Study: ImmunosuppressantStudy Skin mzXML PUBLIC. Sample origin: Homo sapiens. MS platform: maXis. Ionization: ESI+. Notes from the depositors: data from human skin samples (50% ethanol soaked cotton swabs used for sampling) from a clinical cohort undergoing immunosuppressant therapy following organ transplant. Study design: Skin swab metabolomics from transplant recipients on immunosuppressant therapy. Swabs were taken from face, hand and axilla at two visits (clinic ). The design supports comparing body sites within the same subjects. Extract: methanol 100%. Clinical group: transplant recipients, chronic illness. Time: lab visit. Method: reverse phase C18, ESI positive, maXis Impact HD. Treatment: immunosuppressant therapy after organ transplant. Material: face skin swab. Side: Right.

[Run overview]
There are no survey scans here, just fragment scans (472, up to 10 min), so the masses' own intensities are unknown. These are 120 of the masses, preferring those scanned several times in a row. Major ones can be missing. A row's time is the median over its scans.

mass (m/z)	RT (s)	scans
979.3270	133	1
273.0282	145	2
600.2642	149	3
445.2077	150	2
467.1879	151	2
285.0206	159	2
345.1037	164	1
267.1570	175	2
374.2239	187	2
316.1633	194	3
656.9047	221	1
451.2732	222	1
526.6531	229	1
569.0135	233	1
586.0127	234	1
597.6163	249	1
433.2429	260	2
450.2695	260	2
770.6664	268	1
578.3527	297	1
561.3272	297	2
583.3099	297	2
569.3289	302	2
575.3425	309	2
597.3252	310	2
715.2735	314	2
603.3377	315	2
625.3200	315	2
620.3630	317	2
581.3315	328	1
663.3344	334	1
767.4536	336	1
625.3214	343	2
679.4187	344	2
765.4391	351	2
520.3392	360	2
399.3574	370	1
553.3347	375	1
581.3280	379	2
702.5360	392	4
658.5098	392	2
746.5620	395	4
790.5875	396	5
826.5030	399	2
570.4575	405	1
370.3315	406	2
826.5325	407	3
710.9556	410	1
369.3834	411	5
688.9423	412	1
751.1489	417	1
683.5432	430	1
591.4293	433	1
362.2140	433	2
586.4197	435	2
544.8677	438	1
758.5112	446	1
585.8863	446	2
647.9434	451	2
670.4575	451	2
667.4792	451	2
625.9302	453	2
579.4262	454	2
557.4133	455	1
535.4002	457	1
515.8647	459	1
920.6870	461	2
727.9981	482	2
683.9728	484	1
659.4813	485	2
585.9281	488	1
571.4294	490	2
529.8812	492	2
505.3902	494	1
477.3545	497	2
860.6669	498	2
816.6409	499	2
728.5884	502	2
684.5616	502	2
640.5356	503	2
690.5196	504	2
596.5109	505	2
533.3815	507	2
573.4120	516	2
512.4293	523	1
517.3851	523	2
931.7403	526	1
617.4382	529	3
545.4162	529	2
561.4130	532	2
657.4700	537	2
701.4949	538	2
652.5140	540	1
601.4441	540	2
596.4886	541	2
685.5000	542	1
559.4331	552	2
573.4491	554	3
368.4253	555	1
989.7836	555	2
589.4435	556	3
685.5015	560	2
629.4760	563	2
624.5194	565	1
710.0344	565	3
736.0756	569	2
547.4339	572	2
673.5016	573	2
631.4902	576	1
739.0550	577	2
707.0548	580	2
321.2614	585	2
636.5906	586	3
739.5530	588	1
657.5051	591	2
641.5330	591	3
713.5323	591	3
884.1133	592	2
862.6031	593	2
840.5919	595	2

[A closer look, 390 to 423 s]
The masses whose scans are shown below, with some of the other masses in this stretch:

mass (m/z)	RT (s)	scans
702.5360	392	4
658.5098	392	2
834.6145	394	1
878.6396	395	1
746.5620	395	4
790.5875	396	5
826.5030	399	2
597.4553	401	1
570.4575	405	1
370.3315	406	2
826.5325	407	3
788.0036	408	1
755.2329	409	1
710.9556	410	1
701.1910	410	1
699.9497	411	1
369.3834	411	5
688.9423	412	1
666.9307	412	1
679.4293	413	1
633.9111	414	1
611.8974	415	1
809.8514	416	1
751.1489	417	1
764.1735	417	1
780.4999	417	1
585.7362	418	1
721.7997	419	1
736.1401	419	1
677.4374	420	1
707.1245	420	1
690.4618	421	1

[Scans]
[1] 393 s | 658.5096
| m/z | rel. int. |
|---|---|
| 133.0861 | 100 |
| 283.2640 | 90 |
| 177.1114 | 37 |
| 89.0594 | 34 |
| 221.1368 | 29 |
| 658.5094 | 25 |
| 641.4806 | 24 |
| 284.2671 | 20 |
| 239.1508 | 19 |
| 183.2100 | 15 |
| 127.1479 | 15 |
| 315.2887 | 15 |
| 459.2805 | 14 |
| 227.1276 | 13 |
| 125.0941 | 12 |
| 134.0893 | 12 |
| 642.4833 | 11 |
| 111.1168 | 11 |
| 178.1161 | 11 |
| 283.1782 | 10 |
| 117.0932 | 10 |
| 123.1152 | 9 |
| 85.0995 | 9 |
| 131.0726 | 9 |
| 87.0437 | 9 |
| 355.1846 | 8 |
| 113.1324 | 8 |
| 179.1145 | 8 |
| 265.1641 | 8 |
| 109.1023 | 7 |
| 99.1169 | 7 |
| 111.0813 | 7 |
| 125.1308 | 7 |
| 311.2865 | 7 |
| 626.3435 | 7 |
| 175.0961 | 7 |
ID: Tentatively C13-Alcohol-10-ethoxylate, CCCCCCCCCCCCCOCCOCCOCCOCCOCCOCCOCCOCCOCCOCCO or a related isomer (C33H68O11, [M+NH4]+).
Chance of each structure for C33H68O11 [M+NH4]+:
C13-Alcohol-10-ethoxylate, CCCCCCCCCCCCCOCCOCCOCCOCCOCCOCCOCCOCCOCCOCCO (36%)
CC(C)CCCCCCCCCCOCCOCCOCCOCCOCCOCCOCCOCCOCCOCCO (5%)
CCCCCCCCCCCC(C)OCCOCCOCCOCCOCCOCCOCCOCCOCCOCCO (4%)
other (55%)
Peak assignments:
658.5094 = precursor
641.4806 = C33H69O11+ (NH3 lost)
459.2805 = C20H43O11+
315.2887 = C19H39O3+
283.2640 = C18H35O2+
283.1782 = C15H25NO4+•
265.1641 = C12H25O6+
239.1508 = C13H21NO3+•
227.1276 = C12H19O4+
183.2100 = C13H27+
175.0961 = C8H15O4+
127.1479 = C9H19+
113.1324 = C8H17+
111.1168 = C8H15+
111.0813 = C7H11O+
99.1169 = C7H15+
89.0594 = C4H9O2+
87.0437 = C4H7O2+

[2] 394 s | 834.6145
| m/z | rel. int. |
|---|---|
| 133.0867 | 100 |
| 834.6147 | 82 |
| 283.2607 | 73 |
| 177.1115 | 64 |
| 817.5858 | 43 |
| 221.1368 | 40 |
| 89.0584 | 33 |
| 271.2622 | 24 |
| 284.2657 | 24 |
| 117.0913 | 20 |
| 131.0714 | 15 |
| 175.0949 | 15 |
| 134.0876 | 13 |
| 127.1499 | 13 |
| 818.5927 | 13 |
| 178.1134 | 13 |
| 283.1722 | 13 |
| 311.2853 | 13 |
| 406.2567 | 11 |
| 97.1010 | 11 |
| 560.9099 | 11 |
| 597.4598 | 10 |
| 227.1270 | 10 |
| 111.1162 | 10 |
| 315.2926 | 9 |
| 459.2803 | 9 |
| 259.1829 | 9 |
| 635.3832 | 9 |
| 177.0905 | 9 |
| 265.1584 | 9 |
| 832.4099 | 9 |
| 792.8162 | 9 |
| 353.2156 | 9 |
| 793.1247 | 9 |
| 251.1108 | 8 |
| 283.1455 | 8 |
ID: Best ion formula, uncertain: C41H88NO15+. This scan alone may not settle the call.
Chance of each structure for C41H84O15 [M+NH4]+:
CCCCCCCCCCCCCOCCOCCOCCOCCOCCOCCOCCOCCOCCOCCOCCOCCOCCOCCO (27%)
other (73%)
Peak assignments:
834.6147 = precursor
817.5858 = C41H85O15+ (NH3 lost)
635.3832 = C28H59O15+
597.4598 = C31H65O10+
459.2803 = C20H43O11+
353.2156 = C16H33O8+
271.2622 = C17H35O2+
265.1584 = C19H21O+
227.1270 = C12H19O4+
177.0905 = C11H13O2+
131.0714 = C6H11O3+
117.0913 = C6H13O2+
111.1162 = C8H15+
97.1010 = C7H13+

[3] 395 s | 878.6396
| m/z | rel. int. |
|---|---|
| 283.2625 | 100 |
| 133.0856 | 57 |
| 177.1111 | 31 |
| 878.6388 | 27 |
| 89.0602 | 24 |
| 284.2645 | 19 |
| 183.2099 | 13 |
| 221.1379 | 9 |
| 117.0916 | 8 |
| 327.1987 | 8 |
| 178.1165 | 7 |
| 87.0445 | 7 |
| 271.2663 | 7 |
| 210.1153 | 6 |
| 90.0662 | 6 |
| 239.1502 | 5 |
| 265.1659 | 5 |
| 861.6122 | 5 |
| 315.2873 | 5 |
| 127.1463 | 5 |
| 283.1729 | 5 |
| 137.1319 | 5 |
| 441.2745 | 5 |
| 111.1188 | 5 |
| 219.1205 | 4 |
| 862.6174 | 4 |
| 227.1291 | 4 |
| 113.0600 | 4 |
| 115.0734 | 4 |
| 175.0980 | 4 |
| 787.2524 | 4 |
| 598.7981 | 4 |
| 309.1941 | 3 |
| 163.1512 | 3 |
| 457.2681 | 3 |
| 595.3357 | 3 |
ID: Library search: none. No confident formula. Small ions: 117.0916 C6H13O2+, 89.0602 C4H9O2+, 87.0445 C4H7O2+.

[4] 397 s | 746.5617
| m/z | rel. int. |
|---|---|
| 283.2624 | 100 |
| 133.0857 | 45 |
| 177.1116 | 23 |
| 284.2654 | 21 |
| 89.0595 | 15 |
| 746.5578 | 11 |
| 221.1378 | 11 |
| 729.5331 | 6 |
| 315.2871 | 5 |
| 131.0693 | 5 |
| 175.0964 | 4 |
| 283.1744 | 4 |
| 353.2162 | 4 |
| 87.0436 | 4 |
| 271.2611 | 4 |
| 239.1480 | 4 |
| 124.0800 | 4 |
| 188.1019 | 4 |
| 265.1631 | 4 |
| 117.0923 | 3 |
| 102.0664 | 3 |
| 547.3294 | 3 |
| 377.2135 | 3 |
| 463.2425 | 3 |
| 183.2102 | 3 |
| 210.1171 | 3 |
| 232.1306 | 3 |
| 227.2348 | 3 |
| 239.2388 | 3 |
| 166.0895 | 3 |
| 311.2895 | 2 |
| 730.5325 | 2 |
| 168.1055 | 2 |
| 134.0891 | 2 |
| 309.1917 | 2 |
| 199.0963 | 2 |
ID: Tentatively CCCCCCCCCCCCCOCCOCCOCCOCCOCCOCCOCCOCCOCCOCCOCCOCCO or a related isomer (C37H76O13, [M+NH4]+).
Chance of each structure for C37H76O13 [M+NH4]+:
CCCCCCCCCCCCCOCCOCCOCCOCCOCCOCCOCCOCCOCCOCCOCCOCCO (36%)
CC(C)CCCCCCCCCCOCCOCCOCCOCCOCCOCCOCCOCCOCCOCCOCCOCCO (7%)
CCCCCCC(CCCCC)COCCOCCOCCOCCOCCOCCOCCOCCOCCOCCOCCOCCO (4%)
other (53%)
Peak assignments:
746.5578 = precursor
729.5331 = C37H77O13+ (NH3 lost)
353.2162 = C16H33O8+
283.2624 = C18H35O2+
283.1744 = C12H27O7+
175.0964 = C8H15O4+
131.0693 = C6H11O3+
89.0595 = C4H9O2+

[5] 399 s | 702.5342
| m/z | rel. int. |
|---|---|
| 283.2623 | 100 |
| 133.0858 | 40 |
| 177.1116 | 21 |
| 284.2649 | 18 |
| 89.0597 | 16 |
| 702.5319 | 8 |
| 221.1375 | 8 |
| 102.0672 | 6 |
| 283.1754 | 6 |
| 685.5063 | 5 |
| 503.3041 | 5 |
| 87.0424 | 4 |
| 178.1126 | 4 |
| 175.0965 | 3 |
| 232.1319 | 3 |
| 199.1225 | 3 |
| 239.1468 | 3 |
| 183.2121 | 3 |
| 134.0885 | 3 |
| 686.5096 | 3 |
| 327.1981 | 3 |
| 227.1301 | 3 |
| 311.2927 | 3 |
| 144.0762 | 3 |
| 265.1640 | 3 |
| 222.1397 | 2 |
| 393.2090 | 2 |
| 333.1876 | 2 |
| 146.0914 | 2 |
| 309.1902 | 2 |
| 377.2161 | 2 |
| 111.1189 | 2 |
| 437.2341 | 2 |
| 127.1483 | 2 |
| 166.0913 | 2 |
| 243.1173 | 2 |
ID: Tentatively CCCCCCCCCCCCCOCCOCCOCCOCCOCCOCCOCCOCCOCCOCCOCCO or a related isomer (C35H72O12, [M+NH4]+).
Chance of each structure for C35H72O12 [M+NH4]+:
CCCCCCCCCCCCCOCCOCCOCCOCCOCCOCCOCCOCCOCCOCCOCCO (39%)
CC(C)CCCCCCCCCCOCCOCCOCCOCCOCCOCCOCCOCCOCCOCCOCCO (7%)
other (54%)
Peak assignments:
702.5319 = precursor
685.5063 = C35H73O12+ (NH3 lost)
503.3041 = C22H47O12+
283.2623 = C18H35O2+
283.1754 = C12H27O7+
89.0597 = C4H9O2+

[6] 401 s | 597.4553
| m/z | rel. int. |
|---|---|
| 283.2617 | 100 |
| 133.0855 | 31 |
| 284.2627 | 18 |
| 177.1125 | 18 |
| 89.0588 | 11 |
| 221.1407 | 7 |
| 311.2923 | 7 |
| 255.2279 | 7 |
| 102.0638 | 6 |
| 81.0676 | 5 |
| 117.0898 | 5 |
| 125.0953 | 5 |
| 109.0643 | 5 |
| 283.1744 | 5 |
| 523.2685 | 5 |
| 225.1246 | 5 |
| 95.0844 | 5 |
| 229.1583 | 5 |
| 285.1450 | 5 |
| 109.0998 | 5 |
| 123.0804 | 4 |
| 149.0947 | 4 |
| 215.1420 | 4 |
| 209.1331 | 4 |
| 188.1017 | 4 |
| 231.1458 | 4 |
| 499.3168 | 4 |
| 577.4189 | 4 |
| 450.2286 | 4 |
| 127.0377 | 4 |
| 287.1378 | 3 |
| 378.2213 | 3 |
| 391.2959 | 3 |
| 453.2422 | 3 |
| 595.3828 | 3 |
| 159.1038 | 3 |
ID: Best ion formula, uncertain: C31H65O10+. Another ion of the same compound would help confirm this.
Peak assignments:
283.2617 = C18H35O2+
283.1744 = C12H27O7+
229.1583 = C16H21O+
215.1420 = C15H19O+
125.0953 = C8H13O+
123.0804 = C8H11O+
109.0643 = C7H9O+
89.0588 = C4H9O2+

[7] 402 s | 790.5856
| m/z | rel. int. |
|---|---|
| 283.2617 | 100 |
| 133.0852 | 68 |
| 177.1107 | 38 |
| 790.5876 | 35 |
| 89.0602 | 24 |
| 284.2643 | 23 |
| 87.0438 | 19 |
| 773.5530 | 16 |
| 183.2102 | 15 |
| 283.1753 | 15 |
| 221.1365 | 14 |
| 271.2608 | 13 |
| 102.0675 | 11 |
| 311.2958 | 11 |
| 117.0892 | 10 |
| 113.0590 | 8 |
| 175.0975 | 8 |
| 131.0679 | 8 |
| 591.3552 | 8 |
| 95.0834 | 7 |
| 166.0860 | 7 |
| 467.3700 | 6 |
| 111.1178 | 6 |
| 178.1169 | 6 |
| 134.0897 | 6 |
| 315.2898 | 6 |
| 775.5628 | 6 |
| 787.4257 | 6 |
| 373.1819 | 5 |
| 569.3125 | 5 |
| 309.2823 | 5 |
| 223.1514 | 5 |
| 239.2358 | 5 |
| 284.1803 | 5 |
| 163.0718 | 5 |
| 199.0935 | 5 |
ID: Tentatively CCCCCCCCCCCCCOCCOCCOCCOCCOCCOCCOCCOCCOCCOCCOCCOCCOCCO or a related isomer (C39H80O14, [M+NH4]+).
Chance of each structure for C39H80O14 [M+NH4]+:
CCCCCCCCCCCCCOCCOCCOCCOCCOCCOCCOCCOCCOCCOCCOCCOCCOCCO (41%)
CC(C)CCCCCCCCCCOCCOCCOCCOCCOCCOCCOCCOCCOCCOCCOCCOCCOCCO (5%)
other (54%)
Peak assignments:
790.5876 = precursor
591.3552 = C26H55O14+
315.2898 = C19H39O3+
311.2958 = C20H39O2+
283.2617 = C18H35O2+
283.1753 = C12H27O7+
239.2358 = C16H31O+
183.2102 = C13H27+
175.0975 = C8H15O4+
166.0860 = C9H12NO2+
113.0590 = C6H9O2+
111.1178 = C8H15+
89.0602 = C4H9O2+
87.0438 = C4H7O2+

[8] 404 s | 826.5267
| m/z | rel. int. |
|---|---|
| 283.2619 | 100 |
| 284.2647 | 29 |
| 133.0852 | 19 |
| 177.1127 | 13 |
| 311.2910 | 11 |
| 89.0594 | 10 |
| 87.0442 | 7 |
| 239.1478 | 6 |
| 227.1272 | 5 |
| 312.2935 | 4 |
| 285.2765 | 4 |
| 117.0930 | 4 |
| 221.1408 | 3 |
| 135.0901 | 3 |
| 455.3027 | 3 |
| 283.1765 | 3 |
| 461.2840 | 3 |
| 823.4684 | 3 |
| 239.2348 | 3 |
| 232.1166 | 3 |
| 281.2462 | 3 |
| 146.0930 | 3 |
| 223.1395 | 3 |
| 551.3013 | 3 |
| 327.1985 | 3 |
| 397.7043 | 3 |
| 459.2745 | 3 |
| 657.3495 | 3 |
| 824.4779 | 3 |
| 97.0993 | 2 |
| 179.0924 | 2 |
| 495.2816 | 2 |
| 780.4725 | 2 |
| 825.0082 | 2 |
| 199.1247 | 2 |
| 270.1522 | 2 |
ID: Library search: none. No confident formula. Small ions: 89.0594 C4H9O2+, 87.0442 C4H7O2+.

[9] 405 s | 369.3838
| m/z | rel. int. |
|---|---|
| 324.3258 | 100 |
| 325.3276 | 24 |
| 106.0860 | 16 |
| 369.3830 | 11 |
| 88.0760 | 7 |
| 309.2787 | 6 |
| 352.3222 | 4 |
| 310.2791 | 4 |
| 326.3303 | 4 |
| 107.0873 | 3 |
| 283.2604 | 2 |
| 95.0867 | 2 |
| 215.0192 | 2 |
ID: Tentatively Stearamidopropyl dimethylamine, CCCCCCCCCCCCCCCCCC(=O)NCCCN(C)C or a related isomer (C23H48N2O, [M+H]+). This scan alone may not settle the call.
Peak assignments:
369.3830 = precursor
324.3258 = C21H42NO+ (C2H7N lost)
88.0760 = C4H10NO+

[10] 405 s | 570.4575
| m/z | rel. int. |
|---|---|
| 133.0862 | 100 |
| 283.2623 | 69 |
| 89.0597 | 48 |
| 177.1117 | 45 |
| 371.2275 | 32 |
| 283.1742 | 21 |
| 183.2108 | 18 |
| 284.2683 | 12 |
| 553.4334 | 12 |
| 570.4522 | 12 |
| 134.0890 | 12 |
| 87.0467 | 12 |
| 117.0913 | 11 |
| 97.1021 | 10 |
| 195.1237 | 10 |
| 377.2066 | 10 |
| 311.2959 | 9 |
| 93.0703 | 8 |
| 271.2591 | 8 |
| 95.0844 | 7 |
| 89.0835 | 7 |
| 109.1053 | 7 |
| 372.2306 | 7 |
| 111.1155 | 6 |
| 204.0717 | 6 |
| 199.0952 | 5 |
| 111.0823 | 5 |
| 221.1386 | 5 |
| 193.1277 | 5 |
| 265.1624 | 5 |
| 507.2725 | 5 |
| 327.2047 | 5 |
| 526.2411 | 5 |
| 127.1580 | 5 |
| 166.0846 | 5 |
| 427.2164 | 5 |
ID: Likely formula C29H60O9 ([M+NH4]+, ion C29H64NO9+).
Chance of each structure for C29H60O9 [M+NH4]+:
CCCCCCCCCCCCCOCCOCCOCCOCCOCCOCCOCCOCCO (11%)
CC(C)CCCCCCCCCCOCCOCCOCCOCCOCCOCCOCCOCCO (5%)
other (84%)
Peak assignments:
570.4522 = precursor
553.4334 = C29H61O9+ (NH3 lost)
371.2275 = C16H35O9+
311.2959 = C20H39O2+
283.2623 = C18H35O2+
283.1742 = C12H27O7+
195.1237 = C8H19O5+
183.2108 = C13H27+
117.0913 = C6H13O2+
97.1021 = C7H13+
93.0703 = C7H9+
89.0597 = C4H9O2+

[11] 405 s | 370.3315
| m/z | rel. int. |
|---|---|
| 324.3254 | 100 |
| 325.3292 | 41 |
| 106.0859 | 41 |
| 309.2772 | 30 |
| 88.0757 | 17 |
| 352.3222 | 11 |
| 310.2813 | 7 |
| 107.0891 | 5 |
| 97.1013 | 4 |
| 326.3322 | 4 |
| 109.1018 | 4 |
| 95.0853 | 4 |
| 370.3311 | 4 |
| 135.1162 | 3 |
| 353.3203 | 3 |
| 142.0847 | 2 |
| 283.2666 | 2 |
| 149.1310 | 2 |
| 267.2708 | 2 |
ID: A weak lead: FA 18:1 amide of diethanolamine, C22H43NO3, [M+H]+.
Peak assignments:
370.3311 = precursor
352.3222 = C22H42NO2+ (H2O lost)
324.3254 = C21H42NO+ (CH2O2 lost)
309.2772 = C20H37O2+ (C2H7NO lost)
106.0859 = C4H12NO2+
97.1013 = C7H13+
88.0757 = C4H10NO+

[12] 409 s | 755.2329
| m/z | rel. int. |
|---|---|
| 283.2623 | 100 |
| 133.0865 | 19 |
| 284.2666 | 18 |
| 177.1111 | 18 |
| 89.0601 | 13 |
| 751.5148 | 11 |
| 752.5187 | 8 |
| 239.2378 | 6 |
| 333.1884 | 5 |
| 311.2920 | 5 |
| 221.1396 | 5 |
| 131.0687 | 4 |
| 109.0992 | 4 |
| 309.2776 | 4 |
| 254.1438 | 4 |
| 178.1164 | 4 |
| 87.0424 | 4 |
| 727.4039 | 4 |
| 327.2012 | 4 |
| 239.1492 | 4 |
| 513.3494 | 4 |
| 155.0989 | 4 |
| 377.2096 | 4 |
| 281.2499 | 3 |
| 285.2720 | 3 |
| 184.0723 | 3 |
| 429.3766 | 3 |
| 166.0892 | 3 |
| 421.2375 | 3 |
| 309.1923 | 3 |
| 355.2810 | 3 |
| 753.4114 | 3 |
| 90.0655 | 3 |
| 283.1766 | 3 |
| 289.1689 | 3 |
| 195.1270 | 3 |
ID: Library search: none. No confident formula. Small ions: 89.0601 C4H9O2+.

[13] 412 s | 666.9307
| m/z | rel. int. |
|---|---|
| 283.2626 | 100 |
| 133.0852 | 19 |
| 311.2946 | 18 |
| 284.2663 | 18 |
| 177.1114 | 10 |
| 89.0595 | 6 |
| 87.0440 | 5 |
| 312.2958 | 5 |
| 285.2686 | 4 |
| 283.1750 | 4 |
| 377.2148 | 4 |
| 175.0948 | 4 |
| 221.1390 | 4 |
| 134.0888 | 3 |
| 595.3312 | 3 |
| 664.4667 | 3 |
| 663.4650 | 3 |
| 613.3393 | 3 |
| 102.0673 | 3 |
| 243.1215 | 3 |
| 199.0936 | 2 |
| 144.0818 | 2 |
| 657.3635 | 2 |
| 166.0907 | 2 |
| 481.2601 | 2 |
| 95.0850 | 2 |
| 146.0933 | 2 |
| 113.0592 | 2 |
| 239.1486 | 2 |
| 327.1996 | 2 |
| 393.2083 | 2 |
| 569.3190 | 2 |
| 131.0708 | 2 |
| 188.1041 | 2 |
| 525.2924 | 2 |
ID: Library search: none. No confident formula. Small ions: 89.0595 C4H9O2+, 87.0440 C4H7O2+.

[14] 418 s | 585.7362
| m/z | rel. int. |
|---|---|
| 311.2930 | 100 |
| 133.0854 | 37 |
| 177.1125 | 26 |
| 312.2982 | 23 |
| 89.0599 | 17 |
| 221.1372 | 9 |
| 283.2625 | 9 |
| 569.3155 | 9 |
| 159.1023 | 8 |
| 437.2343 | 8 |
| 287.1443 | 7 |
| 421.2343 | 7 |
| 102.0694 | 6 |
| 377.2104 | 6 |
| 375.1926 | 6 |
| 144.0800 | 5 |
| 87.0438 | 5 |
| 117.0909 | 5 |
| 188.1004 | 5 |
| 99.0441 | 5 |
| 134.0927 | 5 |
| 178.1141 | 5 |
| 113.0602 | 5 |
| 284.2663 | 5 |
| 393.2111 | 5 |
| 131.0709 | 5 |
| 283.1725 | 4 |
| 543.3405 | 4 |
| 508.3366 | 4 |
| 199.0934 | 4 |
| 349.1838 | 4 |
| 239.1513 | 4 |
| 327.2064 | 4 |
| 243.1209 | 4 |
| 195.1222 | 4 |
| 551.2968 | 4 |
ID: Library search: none. No confident formula. Small ions: 159.1023 C8H15O3+, 89.0599 C4H9O2+, 87.0438 C4H7O2+.

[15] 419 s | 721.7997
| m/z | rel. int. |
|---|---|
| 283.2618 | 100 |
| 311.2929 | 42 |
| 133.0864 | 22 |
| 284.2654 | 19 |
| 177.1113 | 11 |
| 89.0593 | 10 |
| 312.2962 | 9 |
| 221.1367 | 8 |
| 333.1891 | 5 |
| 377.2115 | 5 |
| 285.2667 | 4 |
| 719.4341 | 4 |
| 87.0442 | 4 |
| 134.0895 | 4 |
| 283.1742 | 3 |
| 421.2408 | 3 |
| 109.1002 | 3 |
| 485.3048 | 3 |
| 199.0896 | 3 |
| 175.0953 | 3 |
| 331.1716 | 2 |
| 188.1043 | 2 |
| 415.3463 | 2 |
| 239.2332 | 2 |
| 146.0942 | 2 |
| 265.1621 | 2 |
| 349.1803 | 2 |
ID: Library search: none. No confident formula. Small ions: 89.0593 C4H9O2+.

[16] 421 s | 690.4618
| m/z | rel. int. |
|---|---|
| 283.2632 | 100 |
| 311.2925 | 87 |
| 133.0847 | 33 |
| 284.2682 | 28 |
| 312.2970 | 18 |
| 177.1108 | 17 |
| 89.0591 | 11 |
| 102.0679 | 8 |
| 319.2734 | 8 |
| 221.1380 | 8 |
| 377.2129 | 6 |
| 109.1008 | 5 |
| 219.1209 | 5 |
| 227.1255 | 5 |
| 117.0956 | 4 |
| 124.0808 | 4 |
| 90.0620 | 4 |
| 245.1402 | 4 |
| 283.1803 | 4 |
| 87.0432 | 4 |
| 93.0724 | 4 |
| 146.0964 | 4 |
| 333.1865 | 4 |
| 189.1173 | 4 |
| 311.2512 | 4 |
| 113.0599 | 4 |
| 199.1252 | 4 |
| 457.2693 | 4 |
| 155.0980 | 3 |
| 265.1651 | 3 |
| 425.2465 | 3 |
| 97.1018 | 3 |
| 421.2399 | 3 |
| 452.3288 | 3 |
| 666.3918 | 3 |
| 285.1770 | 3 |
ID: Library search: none. No confident formula. Small ions: 109.1008 C8H13+, 89.0591 C4H9O2+.

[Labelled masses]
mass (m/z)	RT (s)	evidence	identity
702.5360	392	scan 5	tentatively CCCCCCCCCCCCCOCCOCCOCCOCCOCCOCCOCCOCCOCCOCCOCCO or an isomer, C35H72O12 [M+NH4]+, usually a lab contaminant
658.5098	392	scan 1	tentatively C13-Alcohol-10-ethoxylate or an isomer, C33H68O11 [M+NH4]+, usually a lab contaminant
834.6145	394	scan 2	tentatively C41H88NO15+
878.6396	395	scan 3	unknown
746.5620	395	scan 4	tentatively CCCCCCCCCCCCCOCCOCCOCCOCCOCCOCCOCCOCCOCCOCCOCCOCCO or an isomer, C37H76O13 [M+NH4]+, usually a lab contaminant
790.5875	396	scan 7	tentatively CCCCCCCCCCCCCOCCOCCOCCOCCOCCOCCOCCOCCOCCOCCOCCOCCOCCO or an isomer, C39H80O14 [M+NH4]+, usually a lab contaminant
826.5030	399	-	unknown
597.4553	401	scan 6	tentatively C31H65O10+
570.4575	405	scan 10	probably C29H60O9 [M+NH4]+
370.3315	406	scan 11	tentatively FA 18:1 amide of diethanolamine, C22H43NO3 [M+H]+, usually a lab contaminant
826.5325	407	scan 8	unknown
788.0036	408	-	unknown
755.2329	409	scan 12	unknown
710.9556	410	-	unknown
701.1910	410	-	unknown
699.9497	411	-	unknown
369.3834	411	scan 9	tentatively Stearamidopropyl dimethylamine or an isomer, C23H48N2O [M+H]+, usually a lab contaminant
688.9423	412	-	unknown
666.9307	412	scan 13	unknown
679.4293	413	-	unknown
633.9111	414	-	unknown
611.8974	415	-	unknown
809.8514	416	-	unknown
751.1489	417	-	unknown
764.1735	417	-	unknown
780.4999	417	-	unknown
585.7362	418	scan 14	unknown
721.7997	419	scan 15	unknown
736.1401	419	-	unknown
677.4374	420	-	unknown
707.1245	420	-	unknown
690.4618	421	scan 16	unknown